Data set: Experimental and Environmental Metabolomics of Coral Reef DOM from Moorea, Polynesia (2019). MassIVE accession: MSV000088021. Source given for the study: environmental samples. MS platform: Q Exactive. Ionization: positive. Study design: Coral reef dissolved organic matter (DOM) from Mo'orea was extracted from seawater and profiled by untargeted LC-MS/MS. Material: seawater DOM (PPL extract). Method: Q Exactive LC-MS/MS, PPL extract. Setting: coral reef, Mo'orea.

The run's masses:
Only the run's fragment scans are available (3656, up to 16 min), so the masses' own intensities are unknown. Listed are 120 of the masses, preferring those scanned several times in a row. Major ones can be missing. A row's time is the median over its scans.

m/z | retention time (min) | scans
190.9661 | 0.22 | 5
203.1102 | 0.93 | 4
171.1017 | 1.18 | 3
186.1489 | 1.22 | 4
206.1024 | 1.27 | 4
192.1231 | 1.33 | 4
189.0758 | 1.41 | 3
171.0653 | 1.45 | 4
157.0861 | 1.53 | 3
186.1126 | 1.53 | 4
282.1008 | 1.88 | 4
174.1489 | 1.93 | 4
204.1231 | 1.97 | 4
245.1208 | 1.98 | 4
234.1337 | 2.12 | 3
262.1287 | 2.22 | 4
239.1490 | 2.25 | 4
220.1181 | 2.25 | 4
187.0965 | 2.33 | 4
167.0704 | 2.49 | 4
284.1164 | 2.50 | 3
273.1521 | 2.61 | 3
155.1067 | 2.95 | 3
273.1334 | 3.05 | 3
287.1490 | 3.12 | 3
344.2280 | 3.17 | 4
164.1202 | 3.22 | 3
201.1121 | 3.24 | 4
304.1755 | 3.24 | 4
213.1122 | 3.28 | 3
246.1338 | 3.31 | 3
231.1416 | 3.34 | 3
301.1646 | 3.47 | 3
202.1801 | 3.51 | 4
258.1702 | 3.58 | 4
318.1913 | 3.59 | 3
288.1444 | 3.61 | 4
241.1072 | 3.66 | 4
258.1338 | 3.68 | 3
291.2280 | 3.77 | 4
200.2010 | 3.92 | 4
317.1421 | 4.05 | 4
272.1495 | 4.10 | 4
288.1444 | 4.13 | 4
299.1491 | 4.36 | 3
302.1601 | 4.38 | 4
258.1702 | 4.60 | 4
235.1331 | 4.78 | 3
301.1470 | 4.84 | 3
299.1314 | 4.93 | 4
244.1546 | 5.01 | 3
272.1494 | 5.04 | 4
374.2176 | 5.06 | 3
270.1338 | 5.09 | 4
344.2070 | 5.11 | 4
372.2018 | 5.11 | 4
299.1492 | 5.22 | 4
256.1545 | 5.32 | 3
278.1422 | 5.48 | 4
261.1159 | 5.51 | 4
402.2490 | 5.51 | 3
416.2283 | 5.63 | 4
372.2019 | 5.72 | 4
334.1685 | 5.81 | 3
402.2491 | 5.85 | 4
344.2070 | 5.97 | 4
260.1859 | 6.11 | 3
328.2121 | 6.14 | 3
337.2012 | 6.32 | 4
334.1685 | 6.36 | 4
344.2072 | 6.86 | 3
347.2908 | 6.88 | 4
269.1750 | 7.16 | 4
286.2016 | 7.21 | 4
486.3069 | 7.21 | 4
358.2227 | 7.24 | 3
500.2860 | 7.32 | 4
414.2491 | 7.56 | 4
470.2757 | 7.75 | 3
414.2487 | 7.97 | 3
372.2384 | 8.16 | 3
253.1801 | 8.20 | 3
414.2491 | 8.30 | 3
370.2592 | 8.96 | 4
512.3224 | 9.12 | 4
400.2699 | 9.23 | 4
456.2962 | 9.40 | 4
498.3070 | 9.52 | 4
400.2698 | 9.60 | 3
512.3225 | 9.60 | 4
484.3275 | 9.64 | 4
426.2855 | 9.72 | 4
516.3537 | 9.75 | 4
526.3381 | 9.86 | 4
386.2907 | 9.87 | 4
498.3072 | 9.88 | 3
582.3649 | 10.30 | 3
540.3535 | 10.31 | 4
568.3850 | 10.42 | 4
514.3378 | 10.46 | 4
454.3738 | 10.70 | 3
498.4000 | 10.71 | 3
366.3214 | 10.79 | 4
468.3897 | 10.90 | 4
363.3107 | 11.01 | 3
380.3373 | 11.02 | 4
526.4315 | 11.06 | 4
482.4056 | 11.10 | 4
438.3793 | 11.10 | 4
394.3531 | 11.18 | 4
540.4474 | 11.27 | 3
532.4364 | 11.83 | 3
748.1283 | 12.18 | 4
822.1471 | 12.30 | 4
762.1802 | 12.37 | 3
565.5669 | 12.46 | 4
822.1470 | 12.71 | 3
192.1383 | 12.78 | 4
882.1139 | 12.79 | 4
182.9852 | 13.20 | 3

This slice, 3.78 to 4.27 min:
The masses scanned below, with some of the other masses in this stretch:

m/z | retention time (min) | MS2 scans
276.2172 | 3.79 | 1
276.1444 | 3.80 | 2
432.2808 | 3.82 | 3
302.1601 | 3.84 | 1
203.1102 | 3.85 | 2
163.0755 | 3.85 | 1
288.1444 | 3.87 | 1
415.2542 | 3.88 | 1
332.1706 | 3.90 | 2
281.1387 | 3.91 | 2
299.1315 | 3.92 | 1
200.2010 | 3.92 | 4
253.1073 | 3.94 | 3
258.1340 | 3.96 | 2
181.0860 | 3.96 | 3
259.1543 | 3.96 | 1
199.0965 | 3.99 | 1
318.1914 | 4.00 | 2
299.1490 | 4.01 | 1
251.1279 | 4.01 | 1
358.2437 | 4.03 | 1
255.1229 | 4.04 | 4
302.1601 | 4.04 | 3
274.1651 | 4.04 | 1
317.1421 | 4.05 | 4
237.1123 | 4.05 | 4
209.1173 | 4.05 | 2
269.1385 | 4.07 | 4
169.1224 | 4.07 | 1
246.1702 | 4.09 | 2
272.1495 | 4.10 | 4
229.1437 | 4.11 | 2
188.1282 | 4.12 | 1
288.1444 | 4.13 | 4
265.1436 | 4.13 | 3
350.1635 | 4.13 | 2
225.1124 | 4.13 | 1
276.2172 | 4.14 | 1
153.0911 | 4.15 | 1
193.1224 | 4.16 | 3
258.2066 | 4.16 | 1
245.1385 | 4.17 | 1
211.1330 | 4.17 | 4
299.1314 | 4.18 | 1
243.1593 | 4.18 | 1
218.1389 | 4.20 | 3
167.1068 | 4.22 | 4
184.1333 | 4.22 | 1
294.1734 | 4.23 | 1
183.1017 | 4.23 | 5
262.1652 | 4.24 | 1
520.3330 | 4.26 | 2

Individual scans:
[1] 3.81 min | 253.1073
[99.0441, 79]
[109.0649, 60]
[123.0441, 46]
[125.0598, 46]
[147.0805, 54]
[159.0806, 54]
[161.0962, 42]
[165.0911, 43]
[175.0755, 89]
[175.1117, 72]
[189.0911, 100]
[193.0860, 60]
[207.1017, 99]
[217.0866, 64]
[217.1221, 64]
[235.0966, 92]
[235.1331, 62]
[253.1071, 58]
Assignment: Ion formula C13H17O5+; adduct and structure open.
Peak formulas, by exact mass:
- 253.1071: precursor
- 235.0966: C13H15O4+ (H2O lost)
- 217.0866: C13H13O3+ (2 H2O lost)
- 207.1017: C12H15O3+ (CH2O2 lost)
- 193.0860: C11H13O3+ (C2H4O2 lost)
- 189.0911: C12H13O2+ (CH2O2 + H2O lost)
- 175.1117: C12H15O+ (CH2O4 lost)
- 175.0755: C11H11O2+ (C2H6O3 lost)
- 161.0962: C11H13O+ (C2H4O4 lost)
- 159.0806: C11H11O+ (C2H6O4 lost)
- 147.0805: C10H11O+
- 123.0441: C7H7O2+
- 109.0649: C7H9O+
- 99.0441: C5H7O2+

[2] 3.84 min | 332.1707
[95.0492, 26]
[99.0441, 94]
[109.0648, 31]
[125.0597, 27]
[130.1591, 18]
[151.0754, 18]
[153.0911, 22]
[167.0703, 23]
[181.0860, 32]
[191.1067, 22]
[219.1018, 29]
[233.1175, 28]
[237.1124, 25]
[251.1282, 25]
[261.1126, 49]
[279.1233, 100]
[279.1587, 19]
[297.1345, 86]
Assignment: Ion C15H26NO7+, likely [M+NH4]+ of C15H22O7; structure open.
Peak formulas, by exact mass:
- 279.1233: C15H19O5+ (2 H2O + NH3 lost)
- 261.1126: C15H17O4+
- 251.1282: C14H19O4+
- 237.1124: C13H17O4+
- 233.1175: C14H17O3+
- 219.1018: C13H15O3+
- 191.1067: C12H15O2+
- 181.0860: C10H13O3+
- 167.0703: C9H11O3+
- 151.0754: C9H11O2+
- 109.0648: C7H9O+
- 99.0441: C5H7O2+
- 95.0492: C6H7O+

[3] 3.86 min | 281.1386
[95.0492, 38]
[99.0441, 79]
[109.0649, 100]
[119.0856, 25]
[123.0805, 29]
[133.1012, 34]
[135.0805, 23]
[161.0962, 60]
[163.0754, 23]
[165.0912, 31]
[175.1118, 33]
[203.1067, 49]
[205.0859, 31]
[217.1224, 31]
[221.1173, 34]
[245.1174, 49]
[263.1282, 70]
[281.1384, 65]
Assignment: Ion formula C15H21O5+; adduct and structure open.
Peak formulas, by exact mass:
- 281.1384: precursor
- 263.1282: C15H19O4+ (H2O lost)
- 245.1174: C15H17O3+ (2 H2O lost)
- 221.1173: C13H17O3+ (C2H4O2 lost)
- 217.1224: C14H17O2+ (CH2O2 + H2O lost)
- 205.0859: C12H13O3+ (C3H8O2 lost)
- 203.1067: C13H15O2+ (C2H6O3 lost)
- 175.1118: C12H15O+
- 163.0754: C10H11O2+
- 161.0962: C11H13O+
- 119.0856: C9H11+
- 109.0649: C7H9O+
- 99.0441: C5H7O2+
- 95.0492: C6H7O+

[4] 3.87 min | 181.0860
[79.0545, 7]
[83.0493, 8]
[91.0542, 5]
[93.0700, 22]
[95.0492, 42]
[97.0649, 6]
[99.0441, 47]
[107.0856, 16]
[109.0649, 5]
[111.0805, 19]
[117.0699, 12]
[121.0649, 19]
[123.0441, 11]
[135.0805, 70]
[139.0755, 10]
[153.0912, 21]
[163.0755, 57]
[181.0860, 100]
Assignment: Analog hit: 3,4-dihydroxyphenylglycol | OCC(O)c1ccc(O)c(O)c1 | [M+H-H2O]+ | delta +28.0313 | +C2H4. (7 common, 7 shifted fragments) Ion formula C10H13O3+. The link is tentative.
Peak formulas, by exact mass:
- 181.0860: precursor
- 163.0755: C10H11O2+ (H2O lost)
- 123.0441: C7H7O2+ (C3H6O lost)
- 111.0805: C7H11O+ (C3H2O2 lost)
- 107.0856: C8H11+ (C2H2O3 lost)
- 97.0649: C6H9O+ (C4H4O2 lost)
- 95.0492: C6H7O+ (C4H6O2 lost)
- 93.0700: C7H9+ (C3H4O3 lost)
- 83.0493: C5H7O+ (C5H6O2 lost)
- 79.0545: C6H7+

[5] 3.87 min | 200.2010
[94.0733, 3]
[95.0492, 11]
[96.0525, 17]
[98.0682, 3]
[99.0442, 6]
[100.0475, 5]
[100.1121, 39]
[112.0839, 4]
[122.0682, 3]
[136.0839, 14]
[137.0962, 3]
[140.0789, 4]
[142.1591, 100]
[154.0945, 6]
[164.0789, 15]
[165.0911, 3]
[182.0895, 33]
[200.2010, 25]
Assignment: Ion C12H26NO+, likely [M+H]+ of C12H25NO; structure open.
Peak formulas, by exact mass:
- 200.2010: precursor
- 142.1591: C9H20N+ (C3H6O lost)
- 100.1121: C6H14N+
Structure candidates for C12H25NO [M+H]+, most likely first:
- 4-(dibutylamino)butan-2-one, CCCCN(CCCC)CCC(C)=O 11%
- not listed 89%

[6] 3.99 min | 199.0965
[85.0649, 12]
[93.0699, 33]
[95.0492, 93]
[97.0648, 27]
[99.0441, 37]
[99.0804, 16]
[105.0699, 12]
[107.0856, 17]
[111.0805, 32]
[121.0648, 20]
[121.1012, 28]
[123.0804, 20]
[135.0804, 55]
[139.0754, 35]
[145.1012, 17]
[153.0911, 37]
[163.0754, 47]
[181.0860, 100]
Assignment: Ion formula C10H15O4+; adduct and structure open.
Peak formulas, by exact mass:
- 181.0860: C10H13O3+ (H2O lost)
- 163.0754: C10H11O2+ (2 H2O lost)
- 111.0805: C7H11O+ (C3H4O3 lost)
- 107.0856: C8H11+ (C2H4O4 lost)
- 105.0699: C8H9+ (C2H6O4 lost)
- 99.0804: C6H11O+
- 99.0441: C5H7O2+
- 97.0648: C6H9O+
- 95.0492: C6H7O+
- 93.0699: C7H9+
- 85.0649: C5H9O+

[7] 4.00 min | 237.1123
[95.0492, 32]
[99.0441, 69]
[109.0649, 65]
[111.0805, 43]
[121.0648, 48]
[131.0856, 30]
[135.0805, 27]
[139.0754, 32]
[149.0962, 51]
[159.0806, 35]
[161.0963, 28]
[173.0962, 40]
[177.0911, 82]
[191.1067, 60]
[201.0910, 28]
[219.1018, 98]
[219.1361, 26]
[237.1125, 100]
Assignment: Ion formula C13H17O4+; adduct and structure open.
Peak formulas, by exact mass:
- 237.1125: precursor
- 219.1018: C13H15O3+ (H2O lost)
- 201.0910: C13H13O2+ (2 H2O lost)
- 191.1067: C12H15O2+ (CH2O2 lost)
- 177.0911: C11H13O2+ (C2H4O2 lost)
- 173.0962: C12H13O+ (CH2O2 + H2O lost)
- 161.0963: C11H13O+ (C2H4O3 lost)
- 159.0806: C11H11O+ (C2H6O3 lost)
- 131.0856: C10H11+
- 111.0805: C7H11O+
- 109.0649: C7H9O+
- 99.0441: C5H7O2+
- 95.0492: C6H7O+

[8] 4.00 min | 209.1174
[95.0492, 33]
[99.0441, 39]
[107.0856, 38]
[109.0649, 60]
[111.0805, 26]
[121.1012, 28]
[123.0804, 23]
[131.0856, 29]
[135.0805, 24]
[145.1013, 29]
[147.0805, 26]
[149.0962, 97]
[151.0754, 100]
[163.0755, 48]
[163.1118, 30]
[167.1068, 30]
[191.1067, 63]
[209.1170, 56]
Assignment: Ion formula C12H17O3+; adduct and structure open.
Peak formulas, by exact mass:
- 209.1170: precursor
- 191.1067: C12H15O2+ (H2O lost)
- 163.1118: C11H15O+ (CH2O2 lost)
- 163.0755: C10H11O2+ (C2H6O lost)
- 151.0754: C9H11O2+ (C3H6O lost)
- 147.0805: C10H11O+ (C2H6O2 lost)
- 131.0856: C10H11+ (C2H6O3 lost)
- 111.0805: C7H11O+ (C5H6O2 lost)
- 109.0649: C7H9O+
- 107.0856: C8H11+
- 99.0441: C5H7O2+
- 95.0492: C6H7O+

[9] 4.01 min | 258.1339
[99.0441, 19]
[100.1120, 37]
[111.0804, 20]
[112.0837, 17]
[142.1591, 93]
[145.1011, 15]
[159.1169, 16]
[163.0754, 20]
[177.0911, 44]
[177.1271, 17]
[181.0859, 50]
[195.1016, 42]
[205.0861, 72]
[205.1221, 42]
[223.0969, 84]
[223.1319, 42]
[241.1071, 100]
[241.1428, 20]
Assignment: Ion formula C12H20NO5+; adduct and structure open.
Peak formulas, by exact mass:
- 241.1071: C12H17O5+ (NH3 lost)
- 223.0969: C12H15O4+ (H2O + NH3 lost)
- 205.0861: C12H13O3+ (2 H2O + NH3 lost)
- 195.1016: C11H15O3+ (CH5NO2 lost)
- 181.0859: C10H13O3+ (C2H7NO2 lost)
- 177.0911: C11H13O2+
- 163.0754: C10H11O2+
- 111.0804: C7H11O+
- 99.0441: C5H7O2+

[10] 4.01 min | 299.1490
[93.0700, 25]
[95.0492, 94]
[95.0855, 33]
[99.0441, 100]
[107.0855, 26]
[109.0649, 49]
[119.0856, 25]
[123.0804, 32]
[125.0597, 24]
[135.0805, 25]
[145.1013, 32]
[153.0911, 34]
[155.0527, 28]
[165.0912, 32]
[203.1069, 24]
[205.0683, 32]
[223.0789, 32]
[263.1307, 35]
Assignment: Ion C15H23O6+, likely [M+H]+ of C15H22O6; structure open.
Peak formulas, by exact mass:
- 203.1069: C13H15O2+
- 119.0856: C9H11+
- 109.0649: C7H9O+
- 107.0855: C8H11+
- 99.0441: C5H7O2+
- 95.0855: C7H11+
- 95.0492: C6H7O+
- 93.0700: C7H9+

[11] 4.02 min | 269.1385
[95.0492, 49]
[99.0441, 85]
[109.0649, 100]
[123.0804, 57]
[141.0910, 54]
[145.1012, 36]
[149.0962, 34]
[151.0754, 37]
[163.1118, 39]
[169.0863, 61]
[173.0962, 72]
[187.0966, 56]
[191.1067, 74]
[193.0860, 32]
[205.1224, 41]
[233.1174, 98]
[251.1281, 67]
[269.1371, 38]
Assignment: Ion formula C14H21O5+; adduct and structure open.
Peak formulas, by exact mass:
- 269.1371: precursor
- 251.1281: C14H19O4+ (H2O lost)
- 233.1174: C14H17O3+ (2 H2O lost)
- 205.1224: C13H17O2+ (CH2O2 + H2O lost)
- 193.0860: C11H13O3+ (C3H8O2 lost)
- 191.1067: C12H15O2+ (C2H6O3 lost)
- 187.0966: C9H15O4+ (C5H6O lost)
- 173.0962: C12H13O+
- 169.0863: C9H13O3+
- 163.1118: C11H15O+
- 151.0754: C9H11O2+
- 141.0910: C8H13O2+
- 109.0649: C7H9O+
- 99.0441: C5H7O2+
- 95.0492: C6H7O+

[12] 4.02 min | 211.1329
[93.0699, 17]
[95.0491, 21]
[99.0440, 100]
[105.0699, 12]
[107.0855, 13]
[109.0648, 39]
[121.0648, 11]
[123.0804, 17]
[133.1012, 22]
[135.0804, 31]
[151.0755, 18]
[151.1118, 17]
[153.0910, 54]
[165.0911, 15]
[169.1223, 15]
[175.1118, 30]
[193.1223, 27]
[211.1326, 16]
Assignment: Ion formula C12H19O3+; adduct and structure open.
Peak formulas, by exact mass:
- 211.1326: precursor
- 193.1223: C12H17O2+ (H2O lost)
- 175.1118: C12H15O+ (2 H2O lost)
- 169.1223: C10H17O2+ (C2H2O lost)
- 151.0755: C9H11O2+ (C3H8O lost)
- 109.0648: C7H9O+
- 107.0855: C8H11+
- 105.0699: C8H9+
- 99.0440: C5H7O2+
- 95.0491: C6H7O+
- 93.0699: C7H9+

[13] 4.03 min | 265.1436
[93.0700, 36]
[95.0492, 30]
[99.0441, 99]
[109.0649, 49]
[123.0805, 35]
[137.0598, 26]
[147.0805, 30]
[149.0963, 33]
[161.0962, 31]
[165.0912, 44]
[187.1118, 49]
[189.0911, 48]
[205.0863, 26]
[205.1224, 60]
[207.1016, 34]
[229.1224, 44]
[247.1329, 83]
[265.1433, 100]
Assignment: Ion formula C15H21O4+; adduct and structure open.
Peak formulas, by exact mass:
- 265.1433: precursor
- 247.1329: C15H19O3+ (H2O lost)
- 229.1224: C15H17O2+ (2 H2O lost)
- 207.1016: C12H15O3+ (C3H6O lost)
- 205.1224: C13H17O2+ (C2H4O2 lost)
- 205.0863: C12H13O3+ (C3H8O lost)
- 189.0911: C12H13O2+ (C3H8O2 lost)
- 187.1118: C13H15O+ (C2H6O3 lost)
- 161.0962: C11H13O+
- 147.0805: C10H11O+
- 137.0598: C8H9O2+
- 109.0649: C7H9O+
- 99.0441: C5H7O2+
- 95.0492: C6H7O+
- 93.0700: C7H9+

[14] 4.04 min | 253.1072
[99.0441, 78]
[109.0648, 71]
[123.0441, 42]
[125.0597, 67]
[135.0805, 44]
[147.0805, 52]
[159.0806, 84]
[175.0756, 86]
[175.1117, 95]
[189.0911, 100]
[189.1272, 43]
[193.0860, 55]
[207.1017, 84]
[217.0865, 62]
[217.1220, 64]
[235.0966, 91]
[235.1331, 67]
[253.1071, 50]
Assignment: Ion formula C13H17O5+; adduct and structure open.
Peak formulas, by exact mass:
- 253.1071: precursor
- 235.0966: C13H15O4+ (H2O lost)
- 217.0865: C13H13O3+ (2 H2O lost)
- 207.1017: C12H15O3+ (CH2O2 lost)
- 193.0860: C11H13O3+ (C2H4O2 lost)
- 189.0911: C12H13O2+ (CH2O2 + H2O lost)
- 175.1117: C12H15O+ (CH2O4 lost)
- 175.0756: C11H11O2+ (C2H6O3 lost)
- 159.0806: C11H11O+ (C2H6O4 lost)
- 147.0805: C10H11O+
- 123.0441: C7H7O2+
- 109.0648: C7H9O+
- 99.0441: C5H7O2+

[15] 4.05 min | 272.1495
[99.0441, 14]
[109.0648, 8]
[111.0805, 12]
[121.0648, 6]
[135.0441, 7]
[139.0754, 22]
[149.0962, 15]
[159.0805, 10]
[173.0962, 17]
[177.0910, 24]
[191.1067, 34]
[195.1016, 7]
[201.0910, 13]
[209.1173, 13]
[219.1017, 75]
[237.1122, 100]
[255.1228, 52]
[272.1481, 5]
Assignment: Ion C13H22NO5+, likely [M+NH4]+ of C13H18O5; structure open.
Peak formulas, by exact mass:
- 272.1481: precursor
- 255.1228: C13H19O5+ (NH3 lost)
- 237.1122: C13H17O4+ (H2O + NH3 lost)
- 219.1017: C13H15O3+ (2 H2O + NH3 lost)
- 209.1173: C12H17O3+ (CH5NO2 lost)
- 201.0910: C13H13O2+
- 195.1016: C11H15O3+ (C2H7NO2 lost)
- 191.1067: C12H15O2+
- 177.0910: C11H13O2+
- 173.0962: C12H13O+
- 159.0805: C11H11O+
- 135.0441: C8H7O2+
- 111.0805: C7H11O+
- 109.0648: C7H9O+
- 99.0441: C5H7O2+

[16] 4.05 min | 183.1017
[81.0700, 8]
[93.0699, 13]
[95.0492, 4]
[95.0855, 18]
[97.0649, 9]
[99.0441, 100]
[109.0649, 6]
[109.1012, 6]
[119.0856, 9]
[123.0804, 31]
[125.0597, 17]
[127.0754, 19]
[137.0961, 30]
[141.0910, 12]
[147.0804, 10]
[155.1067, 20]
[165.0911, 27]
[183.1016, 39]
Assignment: Ion formula C10H15O3+; adduct and structure open.
Peak formulas, by exact mass:
- 183.1016: precursor
- 155.1067: C9H15O2+ (CO lost)
- 147.0804: C10H11O+ (2 H2O lost)
- 141.0910: C8H13O2+ (C2H2O lost)
- 119.0856: C9H11+ (CH2O2 + H2O lost)
- 109.1012: C8H13+ (C2H2O3 lost)
- 109.0649: C7H9O+ (C3H6O2 lost)
- 99.0441: C5H7O2+ (C5H8O lost)
- 97.0649: C6H9O+ (C4H6O2 lost)
- 95.0855: C7H11+ (C3H4O3 lost)
- 95.0492: C6H7O+ (C4H8O2 lost)
- 93.0699: C7H9+ (C3H6O3 lost)
- 81.0700: C6H9+

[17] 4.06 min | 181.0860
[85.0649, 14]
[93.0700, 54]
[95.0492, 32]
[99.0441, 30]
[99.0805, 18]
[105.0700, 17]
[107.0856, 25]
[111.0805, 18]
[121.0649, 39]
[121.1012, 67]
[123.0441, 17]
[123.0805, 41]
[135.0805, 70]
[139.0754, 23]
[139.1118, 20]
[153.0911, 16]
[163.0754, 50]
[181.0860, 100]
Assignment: Ion formula C10H13O3+; adduct and structure open.
Peak formulas, by exact mass:
- 181.0860: precursor
- 163.0754: C10H11O2+ (H2O lost)
- 123.0441: C7H7O2+ (C3H6O lost)
- 111.0805: C7H11O+ (C3H2O2 lost)
- 107.0856: C8H11+ (C2H2O3 lost)
- 105.0700: C8H9+ (C2H4O3 lost)
- 99.0805: C6H11O+ (C4H2O2 lost)
- 99.0441: C5H7O2+ (C5H6O lost)
- 95.0492: C6H7O+ (C4H6O2 lost)
- 93.0700: C7H9+ (C3H4O3 lost)
- 85.0649: C5H9O+ (C5H4O2 lost)

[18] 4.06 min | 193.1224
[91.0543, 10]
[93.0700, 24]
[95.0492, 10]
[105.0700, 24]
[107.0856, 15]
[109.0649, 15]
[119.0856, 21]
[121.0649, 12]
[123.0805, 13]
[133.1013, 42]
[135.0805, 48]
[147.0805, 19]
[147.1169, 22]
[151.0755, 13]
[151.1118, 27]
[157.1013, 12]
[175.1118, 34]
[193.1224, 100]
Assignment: Ion formula C12H17O2+; adduct and structure open.
Peak formulas, by exact mass:
- 193.1224: precursor
- 175.1118: C12H15O+ (H2O lost)
- 157.1013: C12H13+ (2 H2O lost)
- 151.0755: C9H11O2+ (C3H6 lost)
- 147.1169: C11H15+ (CH2O2 lost)
- 147.0805: C10H11O+ (C2H6O lost)
- 119.0856: C9H11+ (C3H6O2 lost)
- 109.0649: C7H9O+ (C5H8O lost)
- 107.0856: C8H11+ (C4H6O2 lost)
- 105.0700: C8H9+ (C4H8O2 lost)
- 95.0492: C6H7O+ (C6H10O lost)
- 93.0700: C7H9+
- 91.0543: C7H7+

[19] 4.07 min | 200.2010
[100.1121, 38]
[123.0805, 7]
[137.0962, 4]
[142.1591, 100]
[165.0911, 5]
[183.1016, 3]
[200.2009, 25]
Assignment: Ion C12H26NO+, likely [M+H]+ of C12H25NO; structure open.
Peak formulas, by exact mass:
- 200.2009: precursor
- 142.1591: C9H20N+ (C3H6O lost)
- 100.1121: C6H14N+
Structure candidates for C12H25NO [M+H]+, most likely first:
- 4-(dibutylamino)butan-2-one, CCCCN(CCCC)CCC(C)=O 11%
- not listed 89%

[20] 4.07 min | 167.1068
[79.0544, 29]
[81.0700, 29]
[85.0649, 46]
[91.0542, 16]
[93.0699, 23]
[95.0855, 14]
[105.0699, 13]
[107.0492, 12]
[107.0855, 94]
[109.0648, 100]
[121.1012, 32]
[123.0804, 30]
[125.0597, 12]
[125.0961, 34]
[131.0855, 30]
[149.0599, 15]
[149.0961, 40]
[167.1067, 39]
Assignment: Ion formula C10H15O2+; adduct and structure open.
Peak formulas, by exact mass:
- 131.0855: C10H11+ (2 H2O lost)
- 109.0648: C7H9O+ (C3H6O lost)
- 107.0855: C8H11+ (C2H4O2 lost)
- 107.0492: C7H7O+ (C3H8O lost)
- 105.0699: C8H9+ (C2H6O2 lost)
- 95.0855: C7H11+ (C3H4O2 lost)
- 93.0699: C7H9+ (C3H6O2 lost)
- 91.0542: C7H7+ (C3H8O2 lost)
- 85.0649: C5H9O+ (C5H6O lost)
- 81.0700: C6H9+ (C4H6O2 lost)
- 79.0544: C6H7+ (C4H8O2 lost)

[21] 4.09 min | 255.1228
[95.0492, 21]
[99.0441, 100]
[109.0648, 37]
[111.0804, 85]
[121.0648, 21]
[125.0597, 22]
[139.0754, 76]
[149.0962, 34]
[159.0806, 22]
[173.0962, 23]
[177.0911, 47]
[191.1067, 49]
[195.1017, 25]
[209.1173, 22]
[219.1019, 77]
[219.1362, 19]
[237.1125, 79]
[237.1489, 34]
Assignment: Ion formula C13H19O5+; adduct and structure open.
Peak formulas, by exact mass:
- 237.1125: C13H17O4+ (H2O lost)
- 219.1019: C13H15O3+ (2 H2O lost)
- 209.1173: C12H17O3+ (CH2O2 lost)
- 195.1017: C11H15O3+ (C2H4O2 lost)
- 191.1067: C12H15O2+ (CH2O2 + H2O lost)
- 177.0911: C11H13O2+ (C2H6O3 lost)
- 173.0962: C12H13O+
- 159.0806: C11H11O+
- 111.0804: C7H11O+
- 109.0648: C7H9O+
- 99.0441: C5H7O2+
- 95.0492: C6H7O+

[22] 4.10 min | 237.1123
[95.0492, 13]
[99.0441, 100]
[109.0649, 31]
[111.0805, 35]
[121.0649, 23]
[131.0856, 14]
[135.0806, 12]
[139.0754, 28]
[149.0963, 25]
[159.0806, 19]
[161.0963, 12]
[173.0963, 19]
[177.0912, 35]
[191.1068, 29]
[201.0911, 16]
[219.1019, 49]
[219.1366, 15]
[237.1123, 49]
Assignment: Ion formula C13H17O4+; adduct and structure open.
Peak formulas, by exact mass:
- 237.1123: precursor
- 219.1019: C13H15O3+ (H2O lost)
- 201.0911: C13H13O2+ (2 H2O lost)
- 191.1068: C12H15O2+ (CH2O2 lost)
- 177.0912: C11H13O2+ (C2H4O2 lost)
- 173.0963: C12H13O+ (CH2O2 + H2O lost)
- 161.0963: C11H13O+ (C2H4O3 lost)
- 159.0806: C11H11O+ (C2H6O3 lost)
- 131.0856: C10H11+
- 111.0805: C7H11O+
- 109.0649: C7H9O+
- 99.0441: C5H7O2+
- 95.0492: C6H7O+

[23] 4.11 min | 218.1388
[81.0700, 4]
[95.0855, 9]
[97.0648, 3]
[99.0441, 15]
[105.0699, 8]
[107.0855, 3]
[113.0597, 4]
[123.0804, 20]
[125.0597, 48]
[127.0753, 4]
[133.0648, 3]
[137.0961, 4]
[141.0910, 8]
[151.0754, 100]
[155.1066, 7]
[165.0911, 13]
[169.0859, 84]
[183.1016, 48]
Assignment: Ion formula C10H20NO4+; adduct and structure open.
Peak formulas, by exact mass:
- 183.1016: C10H15O3+ (H2O + NH3 lost)
- 169.0859: C9H13O3+
- 155.1066: C9H15O2+ (CH5NO2 lost)
- 151.0754: C9H11O2+
- 141.0910: C8H13O2+ (C2H7NO2 lost)
- 105.0699: C8H9+
- 99.0441: C5H7O2+
- 95.0855: C7H11+

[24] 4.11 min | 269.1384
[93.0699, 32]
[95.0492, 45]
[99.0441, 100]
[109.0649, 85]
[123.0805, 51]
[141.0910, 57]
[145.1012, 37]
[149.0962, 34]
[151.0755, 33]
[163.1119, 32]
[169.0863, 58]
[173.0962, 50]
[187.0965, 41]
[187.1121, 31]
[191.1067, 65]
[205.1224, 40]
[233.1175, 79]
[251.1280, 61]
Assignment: Ion formula C14H21O5+; adduct and structure open.
Peak formulas, by exact mass:
- 251.1280: C14H19O4+ (H2O lost)
- 233.1175: C14H17O3+ (2 H2O lost)
- 205.1224: C13H17O2+ (CH2O2 + H2O lost)
- 191.1067: C12H15O2+ (C2H6O3 lost)
- 187.1121: C13H15O+
- 187.0965: C9H15O4+ (C5H6O lost)
- 173.0962: C12H13O+
- 169.0863: C9H13O3+
- 163.1119: C11H15O+
- 151.0755: C9H11O2+
- 141.0910: C8H13O2+
- 109.0649: C7H9O+
- 99.0441: C5H7O2+
- 95.0492: C6H7O+
- 93.0699: C7H9+

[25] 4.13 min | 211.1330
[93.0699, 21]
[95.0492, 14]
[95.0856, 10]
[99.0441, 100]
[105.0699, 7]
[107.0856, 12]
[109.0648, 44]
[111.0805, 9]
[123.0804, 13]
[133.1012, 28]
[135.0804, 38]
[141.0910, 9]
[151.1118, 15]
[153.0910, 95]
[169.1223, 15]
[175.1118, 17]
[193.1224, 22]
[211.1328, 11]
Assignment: Ion formula C12H19O3+; adduct and structure open.
Peak formulas, by exact mass:
- 211.1328: precursor
- 193.1224: C12H17O2+ (H2O lost)
- 175.1118: C12H15O+ (2 H2O lost)
- 169.1223: C10H17O2+ (C2H2O lost)
- 141.0910: C8H13O2+ (C4H6O lost)
- 111.0805: C7H11O+
- 109.0648: C7H9O+
- 107.0856: C8H11+
- 105.0699: C8H9+
- 99.0441: C5H7O2+
- 95.0856: C7H11+
- 95.0492: C6H7O+
- 93.0699: C7H9+

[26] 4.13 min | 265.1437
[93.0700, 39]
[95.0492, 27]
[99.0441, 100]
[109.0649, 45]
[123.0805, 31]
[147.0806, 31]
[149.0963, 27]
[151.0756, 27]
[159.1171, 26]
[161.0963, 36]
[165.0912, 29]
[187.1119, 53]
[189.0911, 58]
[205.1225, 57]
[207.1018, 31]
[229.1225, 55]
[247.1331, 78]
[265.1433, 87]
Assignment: Ion formula C15H21O4+; adduct and structure open.
Peak formulas, by exact mass:
- 265.1433: precursor
- 247.1331: C15H19O3+ (H2O lost)
- 229.1225: C15H17O2+ (2 H2O lost)
- 207.1018: C12H15O3+ (C3H6O lost)
- 205.1225: C13H17O2+ (C2H4O2 lost)
- 189.0911: C12H13O2+ (C3H8O2 lost)
- 187.1119: C13H15O+ (C2H6O3 lost)
- 161.0963: C11H13O+
- 159.1171: C12H15+
- 151.0756: C9H11O2+
- 147.0806: C10H11O+
- 109.0649: C7H9O+
- 99.0441: C5H7O2+
- 95.0492: C6H7O+
- 93.0700: C7H9+

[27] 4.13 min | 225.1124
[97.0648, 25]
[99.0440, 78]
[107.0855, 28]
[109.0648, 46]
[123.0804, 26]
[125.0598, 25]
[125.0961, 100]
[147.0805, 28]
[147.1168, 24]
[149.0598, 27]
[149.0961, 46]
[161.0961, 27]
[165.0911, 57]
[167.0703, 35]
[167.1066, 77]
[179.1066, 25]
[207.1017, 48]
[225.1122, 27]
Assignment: Ion formula C12H17O4+; adduct and structure open.
Peak formulas, by exact mass:
- 225.1122: precursor
- 207.1017: C12H15O3+ (H2O lost)
- 179.1066: C11H15O2+ (CH2O2 lost)
- 167.0703: C9H11O3+ (C3H6O lost)
- 161.0961: C11H13O+ (CH2O2 + H2O lost)
- 149.0598: C9H9O2+ (C3H8O2 lost)
- 147.1168: C11H15+ (CH2O4 lost)
- 147.0805: C10H11O+ (C2H6O3 lost)
- 109.0648: C7H9O+
- 107.0855: C8H11+
- 99.0440: C5H7O2+
- 97.0648: C6H9O+

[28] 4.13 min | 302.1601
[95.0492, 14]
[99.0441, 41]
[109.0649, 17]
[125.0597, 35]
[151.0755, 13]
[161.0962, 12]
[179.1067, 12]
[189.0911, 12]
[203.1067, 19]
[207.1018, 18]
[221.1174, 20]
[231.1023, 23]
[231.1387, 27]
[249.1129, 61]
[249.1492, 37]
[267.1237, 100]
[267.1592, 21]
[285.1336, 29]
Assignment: Ion C14H24NO6+, likely [M+NH4]+ of C14H20O6; structure open.
Peak formulas, by exact mass:
- 285.1336: C14H21O6+ (NH3 lost)
- 267.1237: C14H19O5+ (H2O + NH3 lost)
- 249.1129: C14H17O4+ (2 H2O + NH3 lost)
- 231.1023: C14H15O3+
- 221.1174: C13H17O3+
- 207.1018: C12H15O3+
- 203.1067: C13H15O2+
- 189.0911: C12H13O2+
- 179.1067: C11H15O2+
- 161.0962: C11H13O+
- 151.0755: C9H11O2+
- 109.0649: C7H9O+
- 99.0441: C5H7O2+
- 95.0492: C6H7O+

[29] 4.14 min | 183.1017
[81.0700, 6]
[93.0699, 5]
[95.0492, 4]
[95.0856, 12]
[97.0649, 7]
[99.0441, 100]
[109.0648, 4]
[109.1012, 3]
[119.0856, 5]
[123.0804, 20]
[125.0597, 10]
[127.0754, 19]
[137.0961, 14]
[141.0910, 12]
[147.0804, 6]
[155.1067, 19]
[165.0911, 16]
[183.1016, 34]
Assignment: Ion formula C10H15O3+; adduct and structure open.
Peak formulas, by exact mass:
- 183.1016: precursor
- 155.1067: C9H15O2+ (CO lost)
- 147.0804: C10H11O+ (2 H2O lost)
- 141.0910: C8H13O2+ (C2H2O lost)
- 119.0856: C9H11+ (CH2O2 + H2O lost)
- 99.0441: C5H7O2+ (C5H8O lost)
- 97.0649: C6H9O+ (C4H6O2 lost)
- 95.0856: C7H11+ (C3H4O3 lost)
- 93.0699: C7H9+ (C3H6O3 lost)
- 81.0700: C6H9+

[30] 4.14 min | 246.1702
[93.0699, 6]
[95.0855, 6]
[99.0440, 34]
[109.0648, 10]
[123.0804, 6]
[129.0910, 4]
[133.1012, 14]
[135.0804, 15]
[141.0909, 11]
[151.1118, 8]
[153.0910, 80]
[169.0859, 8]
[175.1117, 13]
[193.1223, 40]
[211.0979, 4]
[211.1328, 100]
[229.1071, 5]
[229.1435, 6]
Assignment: Ion C12H24NO4+, likely [M+NH4]+ of C12H20O4; structure open.
Peak formulas, by exact mass:
- 229.1435: C12H21O4+ (NH3 lost)
- 211.1328: C12H19O3+ (H2O + NH3 lost)
- 193.1223: C12H17O2+ (2 H2O + NH3 lost)
- 175.1117: C12H15O+
- 169.0859: C9H13O3+
- 141.0909: C8H13O2+
- 129.0910: C7H13O2+
- 109.0648: C7H9O+
- 99.0440: C5H7O2+
- 95.0855: C7H11+
- 93.0699: C7H9+

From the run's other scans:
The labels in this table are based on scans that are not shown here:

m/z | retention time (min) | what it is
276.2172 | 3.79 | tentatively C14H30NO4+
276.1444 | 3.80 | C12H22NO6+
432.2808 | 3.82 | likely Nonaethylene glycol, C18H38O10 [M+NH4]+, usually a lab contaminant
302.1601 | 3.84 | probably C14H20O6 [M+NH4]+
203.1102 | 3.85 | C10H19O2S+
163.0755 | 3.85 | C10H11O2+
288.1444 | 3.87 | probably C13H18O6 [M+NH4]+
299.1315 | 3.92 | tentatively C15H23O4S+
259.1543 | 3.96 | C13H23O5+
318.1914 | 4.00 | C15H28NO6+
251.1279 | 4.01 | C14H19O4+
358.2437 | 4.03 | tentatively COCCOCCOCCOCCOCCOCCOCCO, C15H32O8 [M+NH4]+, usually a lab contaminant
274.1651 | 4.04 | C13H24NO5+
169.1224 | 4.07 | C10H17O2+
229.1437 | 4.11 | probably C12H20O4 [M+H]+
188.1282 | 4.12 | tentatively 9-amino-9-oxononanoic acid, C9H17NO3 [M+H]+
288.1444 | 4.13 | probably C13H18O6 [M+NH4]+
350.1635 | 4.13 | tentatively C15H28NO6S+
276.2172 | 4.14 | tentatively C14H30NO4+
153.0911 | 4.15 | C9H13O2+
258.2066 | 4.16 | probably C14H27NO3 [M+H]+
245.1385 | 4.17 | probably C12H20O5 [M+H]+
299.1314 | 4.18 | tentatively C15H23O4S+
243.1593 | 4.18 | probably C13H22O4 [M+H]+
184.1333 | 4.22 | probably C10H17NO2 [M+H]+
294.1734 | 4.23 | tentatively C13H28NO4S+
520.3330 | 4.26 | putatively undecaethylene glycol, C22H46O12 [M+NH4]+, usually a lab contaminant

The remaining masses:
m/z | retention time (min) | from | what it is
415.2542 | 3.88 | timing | probably [M+H]+ of the molecule that gives 432.2808 (likely Nonaethylene glycol), usually a lab contaminant
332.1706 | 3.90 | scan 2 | probably C15H22O7 [M+NH4]+
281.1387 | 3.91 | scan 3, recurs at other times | C15H21O5+ (perhaps background, or a peak's tail)
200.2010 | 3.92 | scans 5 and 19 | probably C12H25NO [M+H]+
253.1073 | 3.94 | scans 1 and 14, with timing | probably [M+H-H2O]+ of the molecule that gives 288.1444 (C13H18O6)
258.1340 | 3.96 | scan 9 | C12H20NO5+
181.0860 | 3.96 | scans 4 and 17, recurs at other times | C10H13O3+ (perhaps background, or a peak's tail)
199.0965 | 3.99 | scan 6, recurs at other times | C10H15O4+ (perhaps background, or a peak's tail)
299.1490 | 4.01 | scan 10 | probably C15H22O6 [M+H]+
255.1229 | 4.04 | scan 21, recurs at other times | C13H19O5+ (perhaps background, or a peak's tail)
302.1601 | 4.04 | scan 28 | probably C14H20O6 [M+NH4]+
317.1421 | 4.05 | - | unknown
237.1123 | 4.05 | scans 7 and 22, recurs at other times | C13H17O4+ (perhaps background, or a peak's tail)
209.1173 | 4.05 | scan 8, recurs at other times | C12H17O3+ (perhaps background, or a peak's tail)
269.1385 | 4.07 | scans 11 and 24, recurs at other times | C14H21O5+ (perhaps background, or a peak's tail)
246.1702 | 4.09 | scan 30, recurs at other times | probably C12H20O4 [M+NH4]+ (perhaps background, or a peak's tail)
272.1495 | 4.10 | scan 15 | probably C13H18O5 [M+NH4]+
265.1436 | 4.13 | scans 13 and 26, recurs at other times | C15H21O4+ (perhaps background, or a peak's tail)
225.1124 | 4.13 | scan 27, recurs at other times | C12H17O4+ (perhaps background, or a peak's tail)
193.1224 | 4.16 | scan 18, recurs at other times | C12H17O2+ (perhaps background, or a peak's tail)
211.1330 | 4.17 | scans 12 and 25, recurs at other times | C12H19O3+ (perhaps background, or a peak's tail)
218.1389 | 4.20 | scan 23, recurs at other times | C10H20NO4+ (perhaps background, or a peak's tail)
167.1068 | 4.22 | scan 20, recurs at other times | C10H15O2+ (perhaps background, or a peak's tail)
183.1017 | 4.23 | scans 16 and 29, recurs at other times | C10H15O3+ (perhaps background, or a peak's tail)
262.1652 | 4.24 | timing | probably [M+NH4]+ of the molecule that gives 245.1385 (C12H20O5)

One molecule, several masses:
- At 3.82 min, 2 masses probably come from one molecule, likely Nonaethylene glycol (C18H38O10), usually a lab contaminant: 432.2808 [M+NH4]+ and 415.2542 [M+H]+.
- At 3.87 min, 2 masses probably come from one molecule, C13H18O6: 288.1444 [M+NH4]+ and 253.1073 [M+H-H2O]+.
- At 4.17 min, 2 masses probably come from one molecule, C12H20O5: 245.1385 [M+H]+ and 262.1652 [M+NH4]+.